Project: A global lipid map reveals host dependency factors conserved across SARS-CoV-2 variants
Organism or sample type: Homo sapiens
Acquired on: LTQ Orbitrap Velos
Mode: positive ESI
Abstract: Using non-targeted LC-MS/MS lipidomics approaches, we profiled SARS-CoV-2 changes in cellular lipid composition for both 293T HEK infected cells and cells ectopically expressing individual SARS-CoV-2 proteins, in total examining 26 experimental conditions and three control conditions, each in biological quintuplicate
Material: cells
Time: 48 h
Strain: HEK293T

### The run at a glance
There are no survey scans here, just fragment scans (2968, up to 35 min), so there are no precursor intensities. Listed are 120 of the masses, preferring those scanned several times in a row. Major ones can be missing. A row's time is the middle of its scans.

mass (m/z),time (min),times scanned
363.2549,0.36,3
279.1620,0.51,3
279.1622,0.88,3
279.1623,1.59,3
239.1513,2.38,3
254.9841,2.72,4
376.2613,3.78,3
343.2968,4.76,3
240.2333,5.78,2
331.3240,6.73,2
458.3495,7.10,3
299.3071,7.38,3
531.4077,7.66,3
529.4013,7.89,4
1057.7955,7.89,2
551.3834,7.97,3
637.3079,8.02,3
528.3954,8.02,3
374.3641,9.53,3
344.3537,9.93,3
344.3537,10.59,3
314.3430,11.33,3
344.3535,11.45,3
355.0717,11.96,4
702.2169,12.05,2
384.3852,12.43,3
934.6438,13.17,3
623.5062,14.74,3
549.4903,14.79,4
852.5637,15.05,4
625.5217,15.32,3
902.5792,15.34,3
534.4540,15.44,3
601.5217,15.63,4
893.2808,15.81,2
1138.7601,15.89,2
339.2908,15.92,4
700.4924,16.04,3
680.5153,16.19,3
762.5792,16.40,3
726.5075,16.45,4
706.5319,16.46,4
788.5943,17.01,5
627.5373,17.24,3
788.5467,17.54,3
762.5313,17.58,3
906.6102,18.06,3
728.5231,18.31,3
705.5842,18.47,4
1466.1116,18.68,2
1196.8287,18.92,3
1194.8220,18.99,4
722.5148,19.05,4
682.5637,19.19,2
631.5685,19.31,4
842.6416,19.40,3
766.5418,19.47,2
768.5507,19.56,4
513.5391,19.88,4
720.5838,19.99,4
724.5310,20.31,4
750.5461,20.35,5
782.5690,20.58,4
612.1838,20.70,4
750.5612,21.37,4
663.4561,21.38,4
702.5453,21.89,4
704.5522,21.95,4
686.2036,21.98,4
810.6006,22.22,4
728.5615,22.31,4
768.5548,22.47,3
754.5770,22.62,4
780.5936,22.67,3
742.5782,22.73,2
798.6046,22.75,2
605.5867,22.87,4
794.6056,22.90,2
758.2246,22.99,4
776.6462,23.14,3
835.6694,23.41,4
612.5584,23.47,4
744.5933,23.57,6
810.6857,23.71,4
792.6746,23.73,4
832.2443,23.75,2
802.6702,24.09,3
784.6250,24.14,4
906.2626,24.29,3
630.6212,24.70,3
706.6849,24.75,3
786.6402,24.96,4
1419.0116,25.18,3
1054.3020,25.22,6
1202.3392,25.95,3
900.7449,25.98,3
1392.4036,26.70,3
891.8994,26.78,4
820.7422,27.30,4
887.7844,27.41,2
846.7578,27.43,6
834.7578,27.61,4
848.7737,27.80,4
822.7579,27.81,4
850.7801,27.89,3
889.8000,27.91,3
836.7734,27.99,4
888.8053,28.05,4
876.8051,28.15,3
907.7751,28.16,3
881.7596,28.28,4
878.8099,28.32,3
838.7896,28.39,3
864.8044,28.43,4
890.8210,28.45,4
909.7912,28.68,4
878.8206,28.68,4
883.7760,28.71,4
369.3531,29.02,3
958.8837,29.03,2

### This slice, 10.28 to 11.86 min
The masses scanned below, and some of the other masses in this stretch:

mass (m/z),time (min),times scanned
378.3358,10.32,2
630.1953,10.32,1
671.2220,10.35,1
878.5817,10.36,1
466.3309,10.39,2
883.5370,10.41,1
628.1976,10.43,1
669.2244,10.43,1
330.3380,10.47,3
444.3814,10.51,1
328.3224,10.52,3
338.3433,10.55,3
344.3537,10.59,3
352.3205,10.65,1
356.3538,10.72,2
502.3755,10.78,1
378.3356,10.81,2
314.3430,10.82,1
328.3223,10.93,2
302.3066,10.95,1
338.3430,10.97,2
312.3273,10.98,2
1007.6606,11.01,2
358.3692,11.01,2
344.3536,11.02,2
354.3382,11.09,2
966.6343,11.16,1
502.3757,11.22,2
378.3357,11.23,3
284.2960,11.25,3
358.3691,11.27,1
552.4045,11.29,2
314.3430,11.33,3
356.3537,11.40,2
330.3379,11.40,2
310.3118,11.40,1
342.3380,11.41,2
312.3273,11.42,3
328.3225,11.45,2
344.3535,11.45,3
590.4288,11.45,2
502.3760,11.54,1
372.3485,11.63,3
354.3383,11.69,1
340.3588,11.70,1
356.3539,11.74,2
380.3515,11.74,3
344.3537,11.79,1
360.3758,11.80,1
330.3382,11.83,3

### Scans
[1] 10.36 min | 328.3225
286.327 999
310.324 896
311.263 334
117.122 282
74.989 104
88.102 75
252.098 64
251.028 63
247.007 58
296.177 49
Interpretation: Tentative composition C20H42NO2+. A better scan would help confirm this. Much of the strong signal is not assigned to this ion.

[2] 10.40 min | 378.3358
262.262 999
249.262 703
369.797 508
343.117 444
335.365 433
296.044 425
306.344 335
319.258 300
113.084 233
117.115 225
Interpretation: Tentative composition C22H45NNaO2+. This ion alone may not settle the call.

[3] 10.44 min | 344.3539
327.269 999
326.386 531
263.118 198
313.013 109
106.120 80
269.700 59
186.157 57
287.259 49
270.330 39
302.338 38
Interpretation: The ion is C21H46NO2+. A better scan would help confirm this. Much of the strong signal is not assigned to this ion.

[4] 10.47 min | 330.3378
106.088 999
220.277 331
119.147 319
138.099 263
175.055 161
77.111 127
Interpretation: C20H44NO2+; most likely C20H40O2 as [M+NH4]+. No structure assigned.

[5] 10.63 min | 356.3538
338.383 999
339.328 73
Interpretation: The ion is C22H46NO2+. Much of the strong signal is not assigned to this ion.

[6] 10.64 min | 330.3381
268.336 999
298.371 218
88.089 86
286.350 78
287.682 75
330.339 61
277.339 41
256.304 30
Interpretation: Tentative composition C20H44NO2+.

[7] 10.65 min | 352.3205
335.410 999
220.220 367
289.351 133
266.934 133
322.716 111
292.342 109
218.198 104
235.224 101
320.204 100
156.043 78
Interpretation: Tentative composition C20H43NNaO2+. This ion alone may not settle the call. Much of the strong signal is not assigned to this ion.

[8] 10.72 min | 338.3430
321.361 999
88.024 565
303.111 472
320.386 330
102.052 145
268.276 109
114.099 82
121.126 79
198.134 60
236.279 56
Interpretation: Tentative composition C22H44NO+. A better scan would help confirm this. Much of the strong signal is not assigned to this ion.

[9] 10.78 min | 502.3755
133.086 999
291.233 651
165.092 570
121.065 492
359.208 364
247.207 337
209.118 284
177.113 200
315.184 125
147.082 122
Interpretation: [M+NH4]+ of C27H48O7; a weak lead is CCCCCCCCCc1ccc(OCCOCCOCCOCCOCCOCCO)cc1 or something close to it.
Peak formulas, by exact mass: 121.065 C8H9O+; 147.082 C10H11O+; 165.092 C10H13O2+; 209.118 C12H17O3+; 247.207 C17H27O+; 359.208 C18H31O7+ (C9H21N lost)
Candidates for C27H48O7 [M+NH4]+, with the chance of each: CCCCCCCCCc1ccc(OCCOCCOCCOCCOCCOCCO)cc1 0.37; CCCCCCC(C)(C)c1ccc(OCCOCCOCCOCCOCCOCCO)cc1 0.29; CCC(C)CCC(CC)c1ccc(OCCOCCOCCOCCOCCOCCO)cc1 0.04; none of these 0.30

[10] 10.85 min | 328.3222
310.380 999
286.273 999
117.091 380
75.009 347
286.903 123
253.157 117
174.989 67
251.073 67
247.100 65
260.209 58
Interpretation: Tentative composition C20H42NO2+. Much of the strong signal is not assigned to this ion.

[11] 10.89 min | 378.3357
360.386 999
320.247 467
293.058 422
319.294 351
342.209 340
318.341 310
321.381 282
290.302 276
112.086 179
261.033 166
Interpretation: The ion is C22H45NNaO2+. This ion alone may not settle the call. Much of the strong signal is not assigned to this ion.

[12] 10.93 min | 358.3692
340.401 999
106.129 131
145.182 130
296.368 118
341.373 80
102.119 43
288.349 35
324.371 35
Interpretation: The ion is C22H48NO2+. Much of the strong signal is not assigned to this ion.

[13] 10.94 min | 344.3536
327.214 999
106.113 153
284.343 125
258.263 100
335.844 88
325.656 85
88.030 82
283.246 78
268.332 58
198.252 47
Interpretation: Tentative composition C21H46NO2+. Much of the strong signal is not assigned to this ion.

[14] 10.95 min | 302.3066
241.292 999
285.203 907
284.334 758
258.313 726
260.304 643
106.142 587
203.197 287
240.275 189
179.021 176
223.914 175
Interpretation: The ion is C18H40NO2+. Much of the strong signal is not assigned to this ion.

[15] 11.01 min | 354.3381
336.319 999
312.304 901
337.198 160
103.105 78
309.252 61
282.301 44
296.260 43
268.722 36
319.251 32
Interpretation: Tentative composition C22H44NO2+. A better scan would help confirm this. Much of the strong signal is not assigned to this ion.

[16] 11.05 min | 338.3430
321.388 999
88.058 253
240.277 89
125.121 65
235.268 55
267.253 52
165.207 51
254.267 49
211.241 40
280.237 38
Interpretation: Tentative composition C22H44NO+. A better scan would help confirm this. Much of the strong signal is not assigned to this ion.

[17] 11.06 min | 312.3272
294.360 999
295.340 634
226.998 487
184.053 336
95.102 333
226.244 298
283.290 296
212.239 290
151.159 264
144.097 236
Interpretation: Tentative composition C20H42NO+. A better scan would help confirm this. Much of the strong signal is not assigned to this ion.

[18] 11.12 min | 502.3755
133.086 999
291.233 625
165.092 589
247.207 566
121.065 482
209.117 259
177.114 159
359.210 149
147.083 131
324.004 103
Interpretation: [M+NH4]+ of C27H48O7; a weak lead is CCCCCCCCCc1ccc(OCCOCCOCCOCCOCCOCCO)cc1 or something close to it.
Peak formulas, by exact mass: 121.065 C8H9O+; 165.092 C10H13O2+; 209.117 C12H17O3+; 247.207 C17H27O+
Candidates for C27H48O7 [M+NH4]+, with the chance of each: CCCCCCCCCc1ccc(OCCOCCOCCOCCOCCOCCO)cc1 0.37; CCCCCCC(C)(C)c1ccc(OCCOCCOCCOCCOCCOCCO)cc1 0.29; CCC(C)CCC(CC)c1ccc(OCCOCCOCCOCCOCCOCCO)cc1 0.04; none of these 0.30

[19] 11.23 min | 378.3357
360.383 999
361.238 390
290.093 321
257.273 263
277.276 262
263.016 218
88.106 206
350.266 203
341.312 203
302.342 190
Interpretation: The ion is C22H45NNaO2+. This ion alone may not settle the call. Much of the strong signal is not assigned to this ion.

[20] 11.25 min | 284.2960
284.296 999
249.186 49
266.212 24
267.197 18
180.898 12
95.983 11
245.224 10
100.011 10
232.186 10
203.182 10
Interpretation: The ion is C18H38NO+.

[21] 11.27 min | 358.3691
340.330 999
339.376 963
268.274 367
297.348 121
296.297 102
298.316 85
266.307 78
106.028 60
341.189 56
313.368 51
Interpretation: Tentative composition C22H48NO2+.

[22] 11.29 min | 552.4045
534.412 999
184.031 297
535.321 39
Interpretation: Tentative composition C28H59NO7P+. Much of the strong signal is not assigned to this ion.

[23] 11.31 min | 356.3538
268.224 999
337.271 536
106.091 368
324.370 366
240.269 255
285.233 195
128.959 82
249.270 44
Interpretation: Tentative composition C22H46NO2+. Much of the strong signal is not assigned to this ion.

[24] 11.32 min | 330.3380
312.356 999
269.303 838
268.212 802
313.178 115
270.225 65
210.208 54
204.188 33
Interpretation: Tentative composition C20H44NO2+. A better scan would help confirm this. Much of the strong signal is not assigned to this ion.

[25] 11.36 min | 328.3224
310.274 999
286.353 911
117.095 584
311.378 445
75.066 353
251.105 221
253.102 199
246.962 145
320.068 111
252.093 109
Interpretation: Tentative composition C20H42NO2+. Much of the strong signal is not assigned to this ion.

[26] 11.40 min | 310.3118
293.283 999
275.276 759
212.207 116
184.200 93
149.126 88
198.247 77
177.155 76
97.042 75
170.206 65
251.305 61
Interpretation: Tentative composition C20H40NO+. A better scan would help confirm this.

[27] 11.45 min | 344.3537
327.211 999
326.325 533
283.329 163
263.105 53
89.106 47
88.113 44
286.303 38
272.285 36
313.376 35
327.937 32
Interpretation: Tentative composition C21H46NO2+. Much of the strong signal is not assigned to this ion.

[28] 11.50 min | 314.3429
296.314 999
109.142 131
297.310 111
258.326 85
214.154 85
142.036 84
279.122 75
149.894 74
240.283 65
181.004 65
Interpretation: Tentative composition C20H44NO+. A better scan would help confirm this. Much of the strong signal is not assigned to this ion.

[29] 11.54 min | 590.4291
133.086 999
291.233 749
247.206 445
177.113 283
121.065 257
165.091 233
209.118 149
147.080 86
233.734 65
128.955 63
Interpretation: [M+NH4]+ of C31H56O9; a weak lead is CCCCCCCCCc1ccc(OCCOCCOCCOCCOCCOCCOCCOCCO)cc1 or something close to it.
Peak formulas, by exact mass: 121.065 C8H9O+; 165.091 C10H13O2+; 209.118 C12H17O3+; 247.206 C17H27O+; 291.233 C19H31O2+
Candidates for C31H56O9 [M+NH4]+, with the chance of each: CCCCCCCCCc1ccc(OCCOCCOCCOCCOCCOCCOCCOCCO)cc1 0.33; CCC(C)CCC(CC)c1ccc(OCCOCCOCCOCCOCCOCCOCCOCCO)cc1 0.04; CCCCCCC(C)(C)c1ccc(OCCOCCOCCOCCOCCOCCOCCOCCO)cc1 0.04; CCCCC(CCCC)c1ccc(OCCOCCOCCOCCOCCOCCOCCOCCO)cc1 0.03; none of these 0.56

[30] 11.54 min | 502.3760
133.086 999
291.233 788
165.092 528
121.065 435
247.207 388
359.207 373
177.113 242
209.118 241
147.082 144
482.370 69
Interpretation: [M+NH4]+ of C27H48O7; a weak lead is CCCCCCCCCc1ccc(OCCOCCOCCOCCOCCOCCO)cc1 or something close to it. Likely class: Benzene and substituted derivatives.
Peak formulas, by exact mass: 121.065 C8H9O+; 147.082 C10H11O+; 165.092 C10H13O2+; 209.118 C12H17O3+; 247.207 C17H27O+; 359.207 C18H31O7+ (C9H21N lost)
Candidates for C27H48O7 [M+NH4]+, with the chance of each: CCCCCCCCCc1ccc(OCCOCCOCCOCCOCCOCCO)cc1 0.37; CCCCCCC(C)(C)c1ccc(OCCOCCOCCOCCOCCOCCO)cc1 0.29; CCC(C)CCC(CC)c1ccc(OCCOCCOCCOCCOCCOCCO)cc1 0.04; none of these 0.30

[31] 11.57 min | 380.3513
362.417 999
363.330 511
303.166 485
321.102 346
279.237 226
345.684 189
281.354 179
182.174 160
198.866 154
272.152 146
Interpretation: Tentative composition C22H47NNaO2+. This ion alone may not settle the call. Much of the strong signal is not assigned to this ion.

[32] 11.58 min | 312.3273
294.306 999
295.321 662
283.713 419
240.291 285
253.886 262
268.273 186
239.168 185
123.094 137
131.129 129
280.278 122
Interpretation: Tentative composition C20H42NO+. A better scan would help confirm this. Much of the strong signal is not assigned to this ion.

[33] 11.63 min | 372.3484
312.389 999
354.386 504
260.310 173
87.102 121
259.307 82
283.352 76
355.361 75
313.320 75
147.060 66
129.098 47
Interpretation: Tentative composition C22H46NO3+. Much of the strong signal is not assigned to this ion.

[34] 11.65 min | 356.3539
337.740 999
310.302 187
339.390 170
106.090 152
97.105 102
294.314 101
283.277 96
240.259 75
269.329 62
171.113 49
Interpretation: The ion is C22H46NO2+. Much of the strong signal is not assigned to this ion.

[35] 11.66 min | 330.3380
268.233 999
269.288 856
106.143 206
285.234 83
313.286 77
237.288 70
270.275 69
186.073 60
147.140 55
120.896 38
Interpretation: Tentative composition C20H44NO2+. Much of the strong signal is not assigned to this ion.

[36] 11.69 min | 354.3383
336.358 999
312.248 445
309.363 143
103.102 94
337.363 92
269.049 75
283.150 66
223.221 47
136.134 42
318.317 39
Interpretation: Tentative composition C22H44NO2+. A better scan would help confirm this. Much of the strong signal is not assigned to this ion.

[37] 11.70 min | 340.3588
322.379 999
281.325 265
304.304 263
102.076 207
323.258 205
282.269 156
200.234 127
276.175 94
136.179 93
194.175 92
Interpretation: Tentative composition C22H46NO+. A better scan would help confirm this. Much of the strong signal is not assigned to this ion.

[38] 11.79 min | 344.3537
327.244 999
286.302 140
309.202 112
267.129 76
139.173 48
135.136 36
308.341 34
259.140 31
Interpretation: Tentative composition C21H46NO2+. Much of the strong signal is not assigned to this ion.

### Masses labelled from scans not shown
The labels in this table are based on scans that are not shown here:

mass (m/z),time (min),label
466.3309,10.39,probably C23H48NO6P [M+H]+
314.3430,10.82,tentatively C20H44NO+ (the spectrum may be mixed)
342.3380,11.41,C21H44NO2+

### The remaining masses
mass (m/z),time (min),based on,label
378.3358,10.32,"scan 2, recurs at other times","tentatively C22H45NNaO2+ (perhaps background, or a peak's tail)"
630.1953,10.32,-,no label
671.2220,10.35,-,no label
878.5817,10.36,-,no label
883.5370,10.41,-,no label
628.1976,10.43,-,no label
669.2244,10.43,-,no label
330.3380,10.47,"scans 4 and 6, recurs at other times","probably C20H40O2 [M+NH4]+ (perhaps background, or a peak's tail)"
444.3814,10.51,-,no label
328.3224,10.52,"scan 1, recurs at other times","tentatively C20H42NO2+ (the spectrum may be mixed) (perhaps background, or a peak's tail)"
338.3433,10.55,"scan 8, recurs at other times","tentatively C22H44NO+ (the spectrum may be mixed) (perhaps background, or a peak's tail)"
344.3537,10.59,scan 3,probably C21H46NO2+ (the spectrum may be mixed)
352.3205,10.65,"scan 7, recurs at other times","tentatively C20H43NNaO2+ (the spectrum may be mixed) (perhaps background, or a peak's tail)"
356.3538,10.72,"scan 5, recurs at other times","probably C22H46NO2+ (the spectrum may be mixed) (perhaps background, or a peak's tail)"
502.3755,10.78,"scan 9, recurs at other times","tentatively CCCCCCCCCc1ccc(OCCOCCOCCOCCOCCOCCO)cc1 or an isomer, C27H48O7 [M+NH4]+, usually a lab contaminant (perhaps background, or a peak's tail)"
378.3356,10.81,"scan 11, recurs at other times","probably C22H45NNaO2+ (the spectrum may be mixed) (perhaps background, or a peak's tail)"
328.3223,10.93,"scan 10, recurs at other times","tentatively C20H42NO2+ (the spectrum may be mixed) (perhaps background, or a peak's tail)"
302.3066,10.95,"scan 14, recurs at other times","probably C18H40NO2+ (the spectrum may be mixed) (perhaps background, or a peak's tail)"
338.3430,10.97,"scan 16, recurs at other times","tentatively C22H44NO+ (the spectrum may be mixed) (perhaps background, or a peak's tail)"
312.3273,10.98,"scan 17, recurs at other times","tentatively C20H42NO+ (the spectrum may be mixed) (perhaps background, or a peak's tail)"
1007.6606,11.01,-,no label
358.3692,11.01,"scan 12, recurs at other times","probably C22H48NO2+ (the spectrum may be mixed) (perhaps background, or a peak's tail)"
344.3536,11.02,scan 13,tentatively C21H46NO2+ (the spectrum may be mixed)
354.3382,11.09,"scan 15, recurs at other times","tentatively C22H44NO2+ (the spectrum may be mixed) (perhaps background, or a peak's tail)"
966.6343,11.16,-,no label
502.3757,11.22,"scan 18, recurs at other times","tentatively CCCCCCCCCc1ccc(OCCOCCOCCOCCOCCOCCO)cc1 or an isomer, C27H48O7 [M+NH4]+, usually a lab contaminant (perhaps background, or a peak's tail)"
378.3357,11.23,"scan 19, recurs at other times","probably C22H45NNaO2+ (the spectrum may be mixed) (perhaps background, or a peak's tail)"
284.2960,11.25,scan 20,probably C18H38NO+
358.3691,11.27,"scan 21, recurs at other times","tentatively C22H48NO2+ (perhaps background, or a peak's tail)"
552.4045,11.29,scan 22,tentatively C28H59NO7P+ (the spectrum may be mixed)
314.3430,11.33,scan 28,tentatively C20H44NO+ (the spectrum may be mixed)
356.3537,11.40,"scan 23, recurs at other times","tentatively C22H46NO2+ (the spectrum may be mixed) (perhaps background, or a peak's tail)"
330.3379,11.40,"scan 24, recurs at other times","tentatively C20H44NO2+ (the spectrum may be mixed) (perhaps background, or a peak's tail)"
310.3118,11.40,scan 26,tentatively C20H40NO+
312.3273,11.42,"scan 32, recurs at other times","tentatively C20H42NO+ (the spectrum may be mixed) (perhaps background, or a peak's tail)"
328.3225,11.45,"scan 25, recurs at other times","tentatively C20H42NO2+ (the spectrum may be mixed) (perhaps background, or a peak's tail)"
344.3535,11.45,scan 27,tentatively C21H46NO2+ (the spectrum may be mixed)
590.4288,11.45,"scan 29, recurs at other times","tentatively CCCCCCCCCc1ccc(OCCOCCOCCOCCOCCOCCOCCOCCO)cc1 or an isomer, C31H56O9 [M+NH4]+, usually a lab contaminant (perhaps background, or a peak's tail)"
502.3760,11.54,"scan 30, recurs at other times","tentatively CCCCCCCCCc1ccc(OCCOCCOCCOCCOCCOCCO)cc1 or an isomer, C27H48O7 [M+NH4]+, usually a lab contaminant (perhaps background, or a peak's tail)"
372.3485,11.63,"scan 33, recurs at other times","tentatively C22H46NO3+ (the spectrum may be mixed) (perhaps background, or a peak's tail)"
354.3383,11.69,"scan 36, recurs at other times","tentatively C22H44NO2+ (the spectrum may be mixed) (perhaps background, or a peak's tail)"
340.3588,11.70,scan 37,tentatively C22H46NO+ (the spectrum may be mixed)
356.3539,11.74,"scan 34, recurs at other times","probably C22H46NO2+ (the spectrum may be mixed) (perhaps background, or a peak's tail)"
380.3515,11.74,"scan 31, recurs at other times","tentatively C22H47NNaO2+ (the spectrum may be mixed) (perhaps background, or a peak's tail)"
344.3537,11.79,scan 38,tentatively C21H46NO2+ (the spectrum may be mixed)
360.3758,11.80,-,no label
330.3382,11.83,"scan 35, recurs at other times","tentatively C20H44NO2+ (the spectrum may be mixed) (perhaps background, or a peak's tail)"